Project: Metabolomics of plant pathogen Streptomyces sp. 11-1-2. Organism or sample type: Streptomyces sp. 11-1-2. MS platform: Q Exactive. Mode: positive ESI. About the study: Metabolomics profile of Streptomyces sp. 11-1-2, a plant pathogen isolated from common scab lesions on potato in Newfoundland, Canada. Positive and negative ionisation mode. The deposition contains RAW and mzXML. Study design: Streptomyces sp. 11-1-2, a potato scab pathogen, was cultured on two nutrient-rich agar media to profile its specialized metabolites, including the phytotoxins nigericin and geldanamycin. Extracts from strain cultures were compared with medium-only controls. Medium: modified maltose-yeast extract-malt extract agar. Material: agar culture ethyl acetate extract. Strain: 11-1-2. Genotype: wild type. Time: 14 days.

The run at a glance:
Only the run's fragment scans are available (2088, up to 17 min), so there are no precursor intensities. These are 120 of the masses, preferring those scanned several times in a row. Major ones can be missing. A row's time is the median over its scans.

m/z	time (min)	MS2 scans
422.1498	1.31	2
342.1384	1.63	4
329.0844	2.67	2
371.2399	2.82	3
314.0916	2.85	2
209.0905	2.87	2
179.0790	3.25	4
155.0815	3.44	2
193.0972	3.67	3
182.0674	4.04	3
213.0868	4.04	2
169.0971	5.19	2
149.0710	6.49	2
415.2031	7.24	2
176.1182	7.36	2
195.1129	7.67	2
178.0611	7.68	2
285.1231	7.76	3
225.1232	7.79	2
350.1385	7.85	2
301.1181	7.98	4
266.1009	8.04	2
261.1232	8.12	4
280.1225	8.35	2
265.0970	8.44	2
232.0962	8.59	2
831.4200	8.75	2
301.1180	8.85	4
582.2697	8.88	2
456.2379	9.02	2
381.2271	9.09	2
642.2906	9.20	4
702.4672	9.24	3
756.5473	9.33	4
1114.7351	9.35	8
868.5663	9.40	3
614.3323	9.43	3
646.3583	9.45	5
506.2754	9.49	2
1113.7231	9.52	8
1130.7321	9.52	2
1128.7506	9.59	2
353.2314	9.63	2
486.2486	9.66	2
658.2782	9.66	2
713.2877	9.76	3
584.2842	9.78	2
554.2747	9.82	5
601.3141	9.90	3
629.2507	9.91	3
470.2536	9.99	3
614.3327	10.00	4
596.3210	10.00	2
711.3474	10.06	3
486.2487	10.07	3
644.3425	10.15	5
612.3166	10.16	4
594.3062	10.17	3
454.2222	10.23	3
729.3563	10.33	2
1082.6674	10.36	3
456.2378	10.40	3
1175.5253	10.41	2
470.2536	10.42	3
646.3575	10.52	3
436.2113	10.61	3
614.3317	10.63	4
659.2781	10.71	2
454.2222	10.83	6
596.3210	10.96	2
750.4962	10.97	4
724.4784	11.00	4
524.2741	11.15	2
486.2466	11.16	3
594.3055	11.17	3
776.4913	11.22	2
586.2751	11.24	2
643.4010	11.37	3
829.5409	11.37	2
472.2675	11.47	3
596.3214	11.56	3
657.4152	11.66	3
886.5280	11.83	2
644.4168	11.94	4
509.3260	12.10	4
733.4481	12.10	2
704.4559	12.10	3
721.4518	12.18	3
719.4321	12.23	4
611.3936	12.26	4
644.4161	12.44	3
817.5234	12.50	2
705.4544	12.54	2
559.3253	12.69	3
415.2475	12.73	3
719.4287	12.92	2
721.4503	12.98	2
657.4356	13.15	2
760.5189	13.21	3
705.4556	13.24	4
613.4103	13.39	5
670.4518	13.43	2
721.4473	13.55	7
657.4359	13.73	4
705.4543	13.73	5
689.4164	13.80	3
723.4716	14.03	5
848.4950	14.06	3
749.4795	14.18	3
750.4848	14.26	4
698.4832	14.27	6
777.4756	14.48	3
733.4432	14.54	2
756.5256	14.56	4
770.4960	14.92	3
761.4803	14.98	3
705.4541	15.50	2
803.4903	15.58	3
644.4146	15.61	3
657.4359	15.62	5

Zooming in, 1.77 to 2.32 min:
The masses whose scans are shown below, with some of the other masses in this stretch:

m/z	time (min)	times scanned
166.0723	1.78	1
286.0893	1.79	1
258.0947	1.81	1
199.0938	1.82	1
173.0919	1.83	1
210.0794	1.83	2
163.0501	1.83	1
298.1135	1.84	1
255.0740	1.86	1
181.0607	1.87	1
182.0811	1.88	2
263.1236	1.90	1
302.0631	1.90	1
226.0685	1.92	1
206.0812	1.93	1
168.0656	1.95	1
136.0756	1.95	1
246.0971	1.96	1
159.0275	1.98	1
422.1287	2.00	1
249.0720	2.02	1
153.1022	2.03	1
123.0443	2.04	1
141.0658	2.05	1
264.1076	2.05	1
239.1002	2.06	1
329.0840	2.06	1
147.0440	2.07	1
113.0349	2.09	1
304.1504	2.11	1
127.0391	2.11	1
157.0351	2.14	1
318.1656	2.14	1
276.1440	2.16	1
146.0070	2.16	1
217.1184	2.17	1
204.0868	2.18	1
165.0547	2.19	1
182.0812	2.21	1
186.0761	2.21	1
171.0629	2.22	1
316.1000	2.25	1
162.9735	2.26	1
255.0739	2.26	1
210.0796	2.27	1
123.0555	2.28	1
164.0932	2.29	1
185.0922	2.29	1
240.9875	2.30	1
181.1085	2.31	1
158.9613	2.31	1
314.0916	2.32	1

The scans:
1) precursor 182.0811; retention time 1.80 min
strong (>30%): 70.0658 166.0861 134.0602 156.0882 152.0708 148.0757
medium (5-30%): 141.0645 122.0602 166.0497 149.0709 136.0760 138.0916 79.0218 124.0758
Ion formula C9H12NO3+; adduct and structure open.
Fragment ions: m/z 166.0497 C8H8NO3+ (loss of CH4) | m/z 152.0708 C8H10NO2+ (loss of CH2O) | m/z 138.0916 C8H12NO+ (loss of CO2) | m/z 136.0760 C8H10NO+ (loss of CH2O2) | m/z 134.0602 C8H8NO+ (loss of CH4O2) | m/z 124.0758 C7H10NO+ (loss of C2H2O2) | m/z 122.0602 C7H8NO+ (loss of C2H4O2) | m/z 70.0658 C4H8N+

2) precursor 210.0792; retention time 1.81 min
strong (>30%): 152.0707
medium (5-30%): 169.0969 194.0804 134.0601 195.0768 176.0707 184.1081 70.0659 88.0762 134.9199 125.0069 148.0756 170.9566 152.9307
Small ions: 88.0762 C4H10NO+. No formula scored well. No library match.

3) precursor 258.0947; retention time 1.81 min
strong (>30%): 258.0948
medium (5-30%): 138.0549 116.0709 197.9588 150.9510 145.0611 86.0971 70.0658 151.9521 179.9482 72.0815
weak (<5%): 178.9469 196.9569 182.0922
Best ion formula, uncertain: C9H17NNaO6+. Another ion of the same compound would help confirm this.

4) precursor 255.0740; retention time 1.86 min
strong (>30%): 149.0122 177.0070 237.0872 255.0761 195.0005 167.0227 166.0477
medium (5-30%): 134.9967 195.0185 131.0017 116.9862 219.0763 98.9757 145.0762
Small ions: 145.0762 C9H9N2+. No formula scored well. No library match.

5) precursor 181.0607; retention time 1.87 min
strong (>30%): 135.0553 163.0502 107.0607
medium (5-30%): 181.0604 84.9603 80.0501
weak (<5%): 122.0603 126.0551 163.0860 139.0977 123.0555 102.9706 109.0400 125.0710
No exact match. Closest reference: DIBOA, O=C1C(O)Oc2ccccc2N1O ([M+H]+ 182.0448), shifted by -0.9840 (+HN -O). That gives C8H8N2O3 ([M+H]+). Suggests O replaced by NH (such as acid to amide). The formula is firmer than the structure.
Fragment ions: m/z 181.0604 C8H9N2O3+ precursor | m/z 163.0502 C8H7N2O2+ (loss of H2O) | m/z 135.0553 C7H7N2O+ (loss of CH2O2) | m/z 122.0603 C7H8NO+ (loss of CHNO2) | m/z 109.0400 C5H5N2O+ (loss of C3H4O2) | m/z 107.0607 C6H7N2+ (loss of C2H2O3) | m/z 80.0501 C5H6N+

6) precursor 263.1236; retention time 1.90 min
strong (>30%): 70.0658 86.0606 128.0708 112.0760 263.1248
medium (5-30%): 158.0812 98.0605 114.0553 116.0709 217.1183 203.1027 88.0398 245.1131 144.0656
Ion C10H19N2O6+, likely [M+H]+ of C10H18N2O6; structure open. Likely class: Carboxylic acids and derivatives.
Fragment ions: m/z 263.1248 C10H19N2O6+ precursor | m/z 245.1131 C10H17N2O5+ (loss of H2O) | m/z 217.1183 C9H17N2O4+ (loss of CH2O2) | m/z 203.1027 C8H15N2O4+ (loss of C2H4O2) | m/z 158.0812 C7H12NO3+ | m/z 144.0656 C6H10NO3+ | m/z 128.0708 C6H10NO2+ | m/z 116.0709 C5H10NO2+ | m/z 114.0553 C5H8NO2+ | m/z 112.0760 C6H10NO+ | m/z 98.0605 C5H8NO+ | m/z 88.0398 C3H6NO2+ | m/z 86.0606 C4H8NO+ | m/z 70.0658 C4H8N+

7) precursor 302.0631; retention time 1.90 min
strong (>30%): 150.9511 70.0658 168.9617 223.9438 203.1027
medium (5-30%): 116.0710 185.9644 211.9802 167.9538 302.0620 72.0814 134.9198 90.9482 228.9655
Reads as inorganic or metal-containing ion.

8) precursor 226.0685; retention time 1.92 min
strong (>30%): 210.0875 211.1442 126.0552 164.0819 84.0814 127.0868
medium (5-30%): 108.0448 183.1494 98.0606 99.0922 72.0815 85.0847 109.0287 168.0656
Ion formula C8H13NNaO5+; adduct and structure open. Another ion of the same compound would help confirm this.

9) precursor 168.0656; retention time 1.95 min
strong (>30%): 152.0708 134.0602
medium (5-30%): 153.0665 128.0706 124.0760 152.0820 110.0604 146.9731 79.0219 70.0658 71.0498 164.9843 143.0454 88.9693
Ion formula C8H10NO3+; adduct and structure open.

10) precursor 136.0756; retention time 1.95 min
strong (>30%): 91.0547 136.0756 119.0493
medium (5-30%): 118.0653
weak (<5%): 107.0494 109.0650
Ion formula C8H10NO+; adduct and structure open.
Fragment ions: m/z 136.0756 C8H10NO+ precursor | m/z 119.0493 C8H7O+ (loss of NH3) | m/z 118.0653 C8H8N+ (loss of H2O) | m/z 91.0547 C7H7+ (loss of CH3NO)

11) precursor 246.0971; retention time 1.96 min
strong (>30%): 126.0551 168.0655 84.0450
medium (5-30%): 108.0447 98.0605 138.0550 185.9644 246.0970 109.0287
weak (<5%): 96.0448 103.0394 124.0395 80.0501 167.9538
Appears at about the same time as scan 6, and the two masses fit one molecule, C10H18N2O6, as [M+H]+ there and [M+H-NH3]+ here. The ion is then C10H16NO6+.
Fragment ions: m/z 246.0970 C10H16NO6+ precursor | m/z 168.0655 C8H10NO3+ (loss of C2H6O3) | m/z 138.0550 C7H8NO2+ | m/z 126.0551 C6H8NO2+ | m/z 109.0287 C6H5O2+ | m/z 108.0447 C6H6NO+ | m/z 98.0605 C5H8NO+ | m/z 84.0450 C4H6NO+

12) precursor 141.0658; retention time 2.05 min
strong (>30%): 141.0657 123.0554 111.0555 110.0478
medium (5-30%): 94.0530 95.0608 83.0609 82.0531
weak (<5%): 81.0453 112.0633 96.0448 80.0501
Ion formula C6H9N2O2+; adduct and structure open.
Fragment ions: m/z 141.0657 C6H9N2O2+ precursor | m/z 123.0554 C6H7N2O+ (loss of H2O) | m/z 111.0555 C5H7N2O+ (loss of CH2O) | m/z 110.0478 C5H6N2O+• | m/z 95.0608 C5H7N2+ (loss of CH2O2) | m/z 94.0530 C5H6N2+• | m/z 83.0609 C4H7N2+ (loss of C2H2O2)

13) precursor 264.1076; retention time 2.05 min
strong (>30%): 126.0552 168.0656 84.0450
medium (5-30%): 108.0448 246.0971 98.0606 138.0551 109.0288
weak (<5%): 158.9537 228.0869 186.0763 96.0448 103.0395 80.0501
Ion C10H18NO7+, likely [M+H]+ of C10H17NO7; structure open. Likely class: Organooxygen compounds.
Fragment ions: m/z 246.0971 C10H16NO6+ (loss of H2O) | m/z 228.0869 C10H14NO5+ (loss of 2 H2O) | m/z 168.0656 C8H10NO3+ | m/z 138.0551 C7H8NO2+ | m/z 126.0552 C6H8NO2+ | m/z 109.0288 C6H5O2+ | m/z 108.0448 C6H6NO+ | m/z 98.0606 C5H8NO+ | m/z 84.0450 C4H6NO+
Structure candidates for C10H17NO7 [M+H]+, most likely first: CC(=O)NC1C(O)OC(COC(C)=O)C(O)C1O 28% | CC(=O)N(C(C)=O)C1C(O)OC(CO)C(O)C1O 9% | something else 63%

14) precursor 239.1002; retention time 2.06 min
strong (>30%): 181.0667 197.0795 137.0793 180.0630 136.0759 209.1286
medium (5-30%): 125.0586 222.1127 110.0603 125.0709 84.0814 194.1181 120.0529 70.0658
Best ion formula, uncertain: C9H16N2NaO4+. Another ion of the same compound would help confirm this.
Fragment ions: m/z 197.0795 C8H14NaO4+ (loss of CH2N2) | m/z 180.0630 C7H11NNaO3+ (loss of C2H5NO) | m/z 136.0759 C8H10NO+ | m/z 125.0709 C6H9N2O+ | m/z 125.0586 C5H10NaO2+ | m/z 110.0603 C6H8NO+ | m/z 84.0814 C5H10N+ | m/z 70.0658 C4H8N+

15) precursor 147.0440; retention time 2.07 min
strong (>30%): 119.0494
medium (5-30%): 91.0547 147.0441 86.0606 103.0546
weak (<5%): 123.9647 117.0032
Ion formula C9H7O2+; adduct and structure open.
Fragment ions: m/z 147.0441 C9H7O2+ precursor | m/z 119.0494 C8H7O+ (loss of CO) | m/z 103.0546 C8H7+ (loss of CO2) | m/z 91.0547 C7H7+ (loss of C2O2)

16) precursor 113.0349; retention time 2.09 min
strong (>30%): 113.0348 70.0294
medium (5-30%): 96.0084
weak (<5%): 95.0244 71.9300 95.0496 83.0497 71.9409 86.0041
Ion formula C4H5N2O2+; adduct and structure open. Likely class: Diazines.
Fragment ions: m/z 113.0348 C4H5N2O2+ precursor | m/z 96.0084 C4H2NO2+ (loss of NH3) | m/z 95.0244 C4H3N2O+ (loss of H2O) | m/z 70.0294 C3H4NO+ (loss of HNCO)

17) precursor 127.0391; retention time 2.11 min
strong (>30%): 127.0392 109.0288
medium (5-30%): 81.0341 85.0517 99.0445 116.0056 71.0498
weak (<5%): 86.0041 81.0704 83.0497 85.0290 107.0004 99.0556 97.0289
Ion formula C6H7O3+; adduct and structure open.
Fragment ions: m/z 127.0392 C6H7O3+ precursor | m/z 109.0288 C6H5O2+ (loss of H2O) | m/z 99.0445 C5H7O2+ (loss of CO) | m/z 85.0290 C4H5O2+ (loss of C2H2O) | m/z 83.0497 C5H7O+ (loss of CO2) | m/z 81.0341 C5H5O+ (loss of CH2O2) | m/z 71.0498 C4H7O+ (loss of C2O2)

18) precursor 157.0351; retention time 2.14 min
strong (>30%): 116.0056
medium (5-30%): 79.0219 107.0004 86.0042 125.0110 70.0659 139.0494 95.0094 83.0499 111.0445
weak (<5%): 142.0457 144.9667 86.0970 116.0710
Best ion formula, uncertain: C4H13O2S2+. This spectrum alone may not be enough to confirm it. Much of the strong signal is not assigned to this ion.

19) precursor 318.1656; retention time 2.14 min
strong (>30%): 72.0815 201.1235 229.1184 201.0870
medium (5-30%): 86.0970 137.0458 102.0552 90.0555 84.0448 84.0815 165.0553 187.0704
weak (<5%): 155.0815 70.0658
Ion C13H24N3O6+, likely [M+H]+ of C13H23N3O6; structure open. Likely class: Polypeptides.
Fragment ions: m/z 229.1184 C10H17N2O4+ (loss of C3H7NO2) | m/z 201.1235 C9H17N2O3+ | m/z 201.0870 C8H13N2O4+ | m/z 165.0553 C9H9O3+ | m/z 155.0815 C7H11N2O2+ | m/z 102.0552 C4H8NO2+ | m/z 90.0555 C3H8NO2+ | m/z 86.0970 C5H12N+ | m/z 84.0815 C5H10N+ | m/z 84.0448 C4H6NO+ | m/z 72.0815 C4H10N+ | m/z 70.0658 C4H8N+
Structure candidates for C13H23N3O6 [M+H]+, most likely first: Val-Glu-Ala, CC(NC(=O)C(CCC(=O)O)NC(=O)C(N)C(C)C)C(=O)O 45% | Val-Ala-Glu, CC(NC(=O)C(N)C(C)C)C(=O)NC(CCC(=O)O)C(=O)O 7% | something else 48%

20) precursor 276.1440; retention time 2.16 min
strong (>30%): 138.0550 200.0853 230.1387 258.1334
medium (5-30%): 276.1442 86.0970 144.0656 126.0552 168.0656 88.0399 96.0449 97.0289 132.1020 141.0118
Ion formula C12H22NO6+; adduct and structure open.
Fragment ions: m/z 276.1442 C12H22NO6+ precursor | m/z 258.1334 C12H20NO5+ (loss of H2O) | m/z 230.1387 C11H20NO4+ (loss of CH2O2) | m/z 144.0656 C6H10NO3+ | m/z 138.0550 C7H8NO2+ | m/z 132.1020 C6H14NO2+ | m/z 126.0552 C6H8NO2+ | m/z 97.0289 C5H5O2+ | m/z 96.0449 C5H6NO+ | m/z 88.0399 C3H6NO2+ | m/z 86.0970 C5H12N+
Structure candidates for C12H23NO7 [M+H-H2O]+, most likely first: CC(C)CC(NC(C=O)C(O)C(O)C(O)CO)C(=O)O 24% | CC(C)CC(NCC(=O)C(O)C(O)C(O)CO)C(=O)O 6% | something else 70%

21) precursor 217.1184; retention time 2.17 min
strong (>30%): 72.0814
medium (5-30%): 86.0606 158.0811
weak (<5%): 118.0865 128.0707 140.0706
Ion C9H17N2O4+, likely [M+H]+ of C9H16N2O4; structure open.
Fragment ions: m/z 158.0811 C7H12NO3+ (loss of C2H5NO) | m/z 86.0606 C4H8NO+ | m/z 72.0814 C4H10N+
Structure candidates for C9H16N2O4 [M+H]+, most likely first: CC(=O)NCCCC(=O)NC(C)C(=O)O (in silico) 16% | something else 84%

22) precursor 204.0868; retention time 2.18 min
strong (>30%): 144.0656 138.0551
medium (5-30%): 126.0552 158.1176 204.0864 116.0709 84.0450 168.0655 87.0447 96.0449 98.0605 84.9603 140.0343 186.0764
Ion C8H14NO5+, likely [M+H]+ of C8H13NO5; structure open.
Fragment ions: m/z 204.0864 C8H14NO5+ precursor | m/z 186.0764 C8H12NO4+ (loss of H2O) | m/z 168.0655 C8H10NO3+ (loss of 2 H2O) | m/z 144.0656 C6H10NO3+ (loss of C2H4O2) | m/z 140.0343 C6H6NO3+ | m/z 138.0551 C7H8NO2+ | m/z 126.0552 C6H8NO2+ (loss of C2H6O3) | m/z 116.0709 C5H10NO2+ (loss of C3H4O3) | m/z 98.0605 C5H8NO+ | m/z 96.0449 C5H6NO+ | m/z 87.0447 C4H7O2+ | m/z 84.0450 C4H6NO+
Structure candidates for C8H13NO5 [M+H]+, most likely first: N2-Acetyl-aminoadipate, CC(=O)NC(CCCC(=O)O)C(=O)O 22% | something else 78%

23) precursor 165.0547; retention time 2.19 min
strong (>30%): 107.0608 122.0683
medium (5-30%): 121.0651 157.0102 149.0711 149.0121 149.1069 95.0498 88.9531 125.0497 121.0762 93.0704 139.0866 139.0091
Ion formula C9H9O3+; adduct and structure open. A better scan would help confirm this. Much of the strong signal is not assigned to this ion.

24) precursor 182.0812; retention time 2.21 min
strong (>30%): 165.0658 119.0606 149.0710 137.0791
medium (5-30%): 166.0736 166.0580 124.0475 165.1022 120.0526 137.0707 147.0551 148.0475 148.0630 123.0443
Best ion formula, uncertain: C9H12NO3+. Much of the strong signal is not assigned to this ion.

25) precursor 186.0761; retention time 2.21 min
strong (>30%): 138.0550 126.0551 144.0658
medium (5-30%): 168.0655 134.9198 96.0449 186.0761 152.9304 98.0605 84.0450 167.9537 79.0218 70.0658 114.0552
Ion formula C8H12NO4+; adduct and structure open. Likely class: Organooxygen compounds.
Fragment ions: m/z 186.0761 C8H12NO4+ precursor | m/z 168.0655 C8H10NO3+ (loss of H2O) | m/z 144.0658 C6H10NO3+ (loss of C2H2O) | m/z 138.0550 C7H8NO2+ (loss of CH4O2) | m/z 126.0551 C6H8NO2+ (loss of C2H4O2) | m/z 114.0552 C5H8NO2+ (loss of C3H4O2) | m/z 98.0605 C5H8NO+ (loss of C3H4O3) | m/z 96.0449 C5H6NO+ (loss of C3H6O3) | m/z 84.0450 C4H6NO+ | m/z 70.0658 C4H8N+

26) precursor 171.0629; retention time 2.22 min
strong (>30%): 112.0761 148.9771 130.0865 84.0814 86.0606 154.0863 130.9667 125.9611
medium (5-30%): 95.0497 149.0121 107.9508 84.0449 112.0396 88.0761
Small ions: 112.0396 C5H6NO2+. No formula scored well. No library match.

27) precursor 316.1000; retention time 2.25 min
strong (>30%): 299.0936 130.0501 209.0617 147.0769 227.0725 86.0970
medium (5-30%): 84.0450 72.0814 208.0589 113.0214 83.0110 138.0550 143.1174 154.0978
Best ion formula, uncertain: C11H19NNaO8+.

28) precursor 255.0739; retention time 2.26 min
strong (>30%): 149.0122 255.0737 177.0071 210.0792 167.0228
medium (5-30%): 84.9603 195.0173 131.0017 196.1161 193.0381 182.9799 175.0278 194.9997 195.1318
Likely calcium adduct ion: CaC5H17N3O6+.

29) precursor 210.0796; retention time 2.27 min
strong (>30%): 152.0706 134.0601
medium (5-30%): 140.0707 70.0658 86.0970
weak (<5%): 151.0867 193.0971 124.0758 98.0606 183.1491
Best ion formula, uncertain: C7H16NO4S+. This spectrum alone may not be enough to confirm it. Much of the strong signal is not assigned to this ion.

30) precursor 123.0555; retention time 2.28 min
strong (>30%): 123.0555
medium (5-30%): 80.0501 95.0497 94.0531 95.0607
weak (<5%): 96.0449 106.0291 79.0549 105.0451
Ion C6H7N2O+, likely [M+H]+ of C6H6N2O; structure open.
Fragment ions: m/z 123.0555 C6H7N2O+ precursor | m/z 106.0291 C6H4NO+ (loss of NH3) | m/z 105.0451 C6H5N2+ (loss of H2O) | m/z 96.0449 C5H6NO+ (loss of HCN) | m/z 95.0607 C5H7N2+ (loss of CO) | m/z 94.0531 C5H6N2+• | m/z 80.0501 C5H6N+ (loss of HNCO)
Structure candidates for C6H6N2O [M+H]+, most likely first: Isonicotinamide, NC(=O)c1ccncc1 46% | Nicotinamide, NC(=O)c1cccnc1 11% | something else 43%

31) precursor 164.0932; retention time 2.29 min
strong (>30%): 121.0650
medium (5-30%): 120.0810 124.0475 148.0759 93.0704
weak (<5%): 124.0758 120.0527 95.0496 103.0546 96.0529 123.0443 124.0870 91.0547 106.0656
Small ions: 121.0650 C8H9O+, 120.0810 C8H10N+, 93.0704 C7H9+. No formula scored well. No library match.

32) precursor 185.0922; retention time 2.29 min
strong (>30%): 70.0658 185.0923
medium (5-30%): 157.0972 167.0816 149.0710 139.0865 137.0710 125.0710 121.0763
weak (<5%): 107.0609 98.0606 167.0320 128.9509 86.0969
Ion C8H13N2O3+, likely [M+H]+ of C8H12N2O3; structure open.
Fragment ions: m/z 185.0923 C8H13N2O3+ precursor | m/z 167.0816 C8H11N2O2+ (loss of H2O) | m/z 157.0972 C7H13N2O2+ (loss of CO) | m/z 149.0710 C8H9N2O+ (loss of 2 H2O) | m/z 139.0865 C7H11N2O+ (loss of CH2O2) | m/z 137.0710 C7H9N2O+ (loss of CH4O2) | m/z 125.0710 C6H9N2O+ (loss of C2H4O2) | m/z 121.0763 C7H9N2+ (loss of CH2O2 + H2O) | m/z 107.0609 C6H7N2+ (loss of C2H6O3) | m/z 98.0606 C5H8NO+ (loss of C3H5NO2) | m/z 70.0658 C4H8N+
Structure candidates for C8H12N2O3 [M+H]+, most likely first: O=C1NC(CO)C(=O)N2CCCC12 17% | something else 83%

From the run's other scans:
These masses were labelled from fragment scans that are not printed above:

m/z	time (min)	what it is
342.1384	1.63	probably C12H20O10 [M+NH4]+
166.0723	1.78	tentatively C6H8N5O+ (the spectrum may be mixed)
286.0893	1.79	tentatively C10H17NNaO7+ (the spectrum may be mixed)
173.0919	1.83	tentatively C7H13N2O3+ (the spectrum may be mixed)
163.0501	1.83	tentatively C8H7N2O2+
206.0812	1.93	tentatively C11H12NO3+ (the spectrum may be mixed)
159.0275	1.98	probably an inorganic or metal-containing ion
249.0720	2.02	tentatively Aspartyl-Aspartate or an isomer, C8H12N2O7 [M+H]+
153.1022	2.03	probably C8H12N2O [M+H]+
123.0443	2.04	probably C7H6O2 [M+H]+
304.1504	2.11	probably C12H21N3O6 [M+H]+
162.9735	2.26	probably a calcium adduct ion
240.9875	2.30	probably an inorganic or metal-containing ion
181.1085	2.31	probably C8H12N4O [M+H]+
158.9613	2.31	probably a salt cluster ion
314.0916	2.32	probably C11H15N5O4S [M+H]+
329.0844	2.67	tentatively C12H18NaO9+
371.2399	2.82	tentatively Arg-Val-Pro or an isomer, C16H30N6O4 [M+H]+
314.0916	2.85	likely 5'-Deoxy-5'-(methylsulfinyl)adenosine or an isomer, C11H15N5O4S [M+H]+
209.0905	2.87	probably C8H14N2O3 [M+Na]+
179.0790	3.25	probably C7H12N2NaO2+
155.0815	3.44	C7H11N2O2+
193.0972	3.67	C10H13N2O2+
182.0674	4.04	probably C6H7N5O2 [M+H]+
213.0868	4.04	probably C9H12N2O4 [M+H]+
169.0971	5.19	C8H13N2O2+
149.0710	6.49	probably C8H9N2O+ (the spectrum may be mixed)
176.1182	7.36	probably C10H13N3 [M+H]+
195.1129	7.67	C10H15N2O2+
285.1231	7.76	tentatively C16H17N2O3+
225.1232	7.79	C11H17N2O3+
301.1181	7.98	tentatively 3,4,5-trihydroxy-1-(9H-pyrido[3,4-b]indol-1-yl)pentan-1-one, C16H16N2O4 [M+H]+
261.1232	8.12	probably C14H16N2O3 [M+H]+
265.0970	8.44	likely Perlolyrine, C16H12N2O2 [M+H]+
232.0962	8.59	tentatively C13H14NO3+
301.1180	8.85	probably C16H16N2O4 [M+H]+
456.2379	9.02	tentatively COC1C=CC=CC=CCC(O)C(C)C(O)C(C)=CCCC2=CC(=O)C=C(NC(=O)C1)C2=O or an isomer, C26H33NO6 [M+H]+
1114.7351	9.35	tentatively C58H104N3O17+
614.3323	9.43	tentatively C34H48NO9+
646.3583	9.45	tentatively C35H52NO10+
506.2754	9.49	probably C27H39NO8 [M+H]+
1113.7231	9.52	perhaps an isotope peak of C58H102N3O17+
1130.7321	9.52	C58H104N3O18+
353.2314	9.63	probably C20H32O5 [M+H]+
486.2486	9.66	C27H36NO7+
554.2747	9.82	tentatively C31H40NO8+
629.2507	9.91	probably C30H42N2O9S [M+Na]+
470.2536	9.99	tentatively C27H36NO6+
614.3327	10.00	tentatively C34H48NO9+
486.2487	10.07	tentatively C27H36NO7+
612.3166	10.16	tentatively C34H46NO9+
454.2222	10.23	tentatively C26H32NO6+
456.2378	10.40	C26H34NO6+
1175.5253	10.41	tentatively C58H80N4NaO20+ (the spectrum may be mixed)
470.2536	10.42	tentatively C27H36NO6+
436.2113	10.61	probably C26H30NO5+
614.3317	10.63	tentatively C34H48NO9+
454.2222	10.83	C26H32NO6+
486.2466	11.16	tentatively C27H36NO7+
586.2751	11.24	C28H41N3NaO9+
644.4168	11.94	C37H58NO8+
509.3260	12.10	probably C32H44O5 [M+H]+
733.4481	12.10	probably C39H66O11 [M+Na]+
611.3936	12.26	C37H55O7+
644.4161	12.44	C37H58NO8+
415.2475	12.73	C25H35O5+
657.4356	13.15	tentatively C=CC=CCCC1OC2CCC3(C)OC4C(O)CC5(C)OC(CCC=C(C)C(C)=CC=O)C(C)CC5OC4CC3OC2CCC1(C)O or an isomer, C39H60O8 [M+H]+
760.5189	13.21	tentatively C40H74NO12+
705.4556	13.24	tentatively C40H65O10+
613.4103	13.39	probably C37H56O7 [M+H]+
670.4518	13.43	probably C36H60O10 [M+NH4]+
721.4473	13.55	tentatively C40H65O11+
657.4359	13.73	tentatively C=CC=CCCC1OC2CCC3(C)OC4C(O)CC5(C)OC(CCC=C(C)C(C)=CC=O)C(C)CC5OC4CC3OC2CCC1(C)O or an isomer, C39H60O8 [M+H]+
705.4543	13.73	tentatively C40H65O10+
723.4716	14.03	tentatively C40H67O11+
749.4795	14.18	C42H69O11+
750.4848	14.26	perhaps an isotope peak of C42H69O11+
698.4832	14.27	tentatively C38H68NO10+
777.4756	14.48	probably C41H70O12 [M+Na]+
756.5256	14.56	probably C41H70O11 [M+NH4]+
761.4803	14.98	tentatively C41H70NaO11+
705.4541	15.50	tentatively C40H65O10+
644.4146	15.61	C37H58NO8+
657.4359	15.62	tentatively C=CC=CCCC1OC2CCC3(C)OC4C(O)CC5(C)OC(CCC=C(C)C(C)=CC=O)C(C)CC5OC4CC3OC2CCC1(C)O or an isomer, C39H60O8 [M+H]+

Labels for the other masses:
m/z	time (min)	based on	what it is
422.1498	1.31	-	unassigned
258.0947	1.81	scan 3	tentatively C9H17NNaO6+
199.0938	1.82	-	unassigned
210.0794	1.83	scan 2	unassigned
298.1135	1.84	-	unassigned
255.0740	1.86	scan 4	unassigned
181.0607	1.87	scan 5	probably C8H8N2O3 [M+H]+
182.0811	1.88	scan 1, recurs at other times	C9H12NO3+ (perhaps background, or a peak's tail)
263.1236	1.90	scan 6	probably C10H18N2O6 [M+H]+
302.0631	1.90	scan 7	probably an inorganic or metal-containing ion
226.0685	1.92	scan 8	probably C8H13NNaO5+
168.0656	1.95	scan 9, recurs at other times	probably C8H10NO3+ (perhaps background, or a peak's tail)
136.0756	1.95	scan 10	C8H10NO+
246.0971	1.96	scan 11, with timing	probably [M+H-NH3]+ of the molecule that gives 263.1236 (C10H18N2O6)
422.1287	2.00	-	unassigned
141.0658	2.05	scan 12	C6H9N2O2+
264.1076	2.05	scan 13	probably C10H17NO7 [M+H]+
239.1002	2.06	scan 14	tentatively C9H16N2NaO4+
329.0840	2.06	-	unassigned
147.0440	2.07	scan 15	C9H7O2+
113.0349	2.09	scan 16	C4H5N2O2+
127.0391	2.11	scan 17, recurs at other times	C6H7O3+ (perhaps background, or a peak's tail)
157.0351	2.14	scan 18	tentatively C4H13O2S2+ (the spectrum may be mixed)
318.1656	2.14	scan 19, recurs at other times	probably C13H23N3O6 [M+H]+ (perhaps background, or a peak's tail)
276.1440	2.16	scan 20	C12H22NO6+
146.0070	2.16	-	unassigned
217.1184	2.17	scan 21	probably C9H16N2O4 [M+H]+
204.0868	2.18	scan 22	probably C8H13NO5 [M+H]+
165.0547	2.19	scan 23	probably C9H9O3+ (the spectrum may be mixed)
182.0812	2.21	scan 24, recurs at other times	tentatively C9H12NO3+ (the spectrum may be mixed) (perhaps background, or a peak's tail)
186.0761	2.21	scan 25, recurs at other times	C8H12NO4+ (perhaps background, or a peak's tail)
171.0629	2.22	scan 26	unassigned
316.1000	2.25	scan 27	tentatively C11H19NNaO8+
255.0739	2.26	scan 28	probably a calcium adduct ion
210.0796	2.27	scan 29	tentatively C7H16NO4S+ (the spectrum may be mixed)
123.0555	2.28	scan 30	probably C6H6N2O [M+H]+
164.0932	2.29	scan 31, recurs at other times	unassigned (perhaps background, or a peak's tail)
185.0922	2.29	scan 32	probably C8H12N2O3 [M+H]+
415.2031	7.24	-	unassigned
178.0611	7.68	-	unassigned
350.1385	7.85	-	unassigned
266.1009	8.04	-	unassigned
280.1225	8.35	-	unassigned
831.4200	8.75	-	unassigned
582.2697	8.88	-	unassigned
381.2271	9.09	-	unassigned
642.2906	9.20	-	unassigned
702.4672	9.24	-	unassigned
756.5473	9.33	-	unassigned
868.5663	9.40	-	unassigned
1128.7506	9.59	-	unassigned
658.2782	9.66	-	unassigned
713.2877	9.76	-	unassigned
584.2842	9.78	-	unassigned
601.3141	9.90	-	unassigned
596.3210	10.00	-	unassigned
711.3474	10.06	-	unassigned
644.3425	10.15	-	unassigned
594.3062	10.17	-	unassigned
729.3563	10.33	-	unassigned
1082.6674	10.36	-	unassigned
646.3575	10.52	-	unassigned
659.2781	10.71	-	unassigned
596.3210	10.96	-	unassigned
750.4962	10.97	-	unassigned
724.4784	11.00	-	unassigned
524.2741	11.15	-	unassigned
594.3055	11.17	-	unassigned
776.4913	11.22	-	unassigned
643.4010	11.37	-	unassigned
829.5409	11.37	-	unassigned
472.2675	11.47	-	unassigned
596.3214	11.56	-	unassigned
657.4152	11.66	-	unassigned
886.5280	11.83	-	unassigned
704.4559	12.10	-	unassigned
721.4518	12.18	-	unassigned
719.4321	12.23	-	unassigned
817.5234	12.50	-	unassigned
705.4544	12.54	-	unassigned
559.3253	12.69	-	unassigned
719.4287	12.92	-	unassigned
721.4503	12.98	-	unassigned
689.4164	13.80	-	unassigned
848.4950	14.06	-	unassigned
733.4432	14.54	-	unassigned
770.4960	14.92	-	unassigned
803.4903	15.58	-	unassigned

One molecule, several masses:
- At 1.90 min, 2 masses probably come from one molecule, C10H18N2O6: 263.1236 [M+H]+ and 246.0971 [M+H-NH3]+.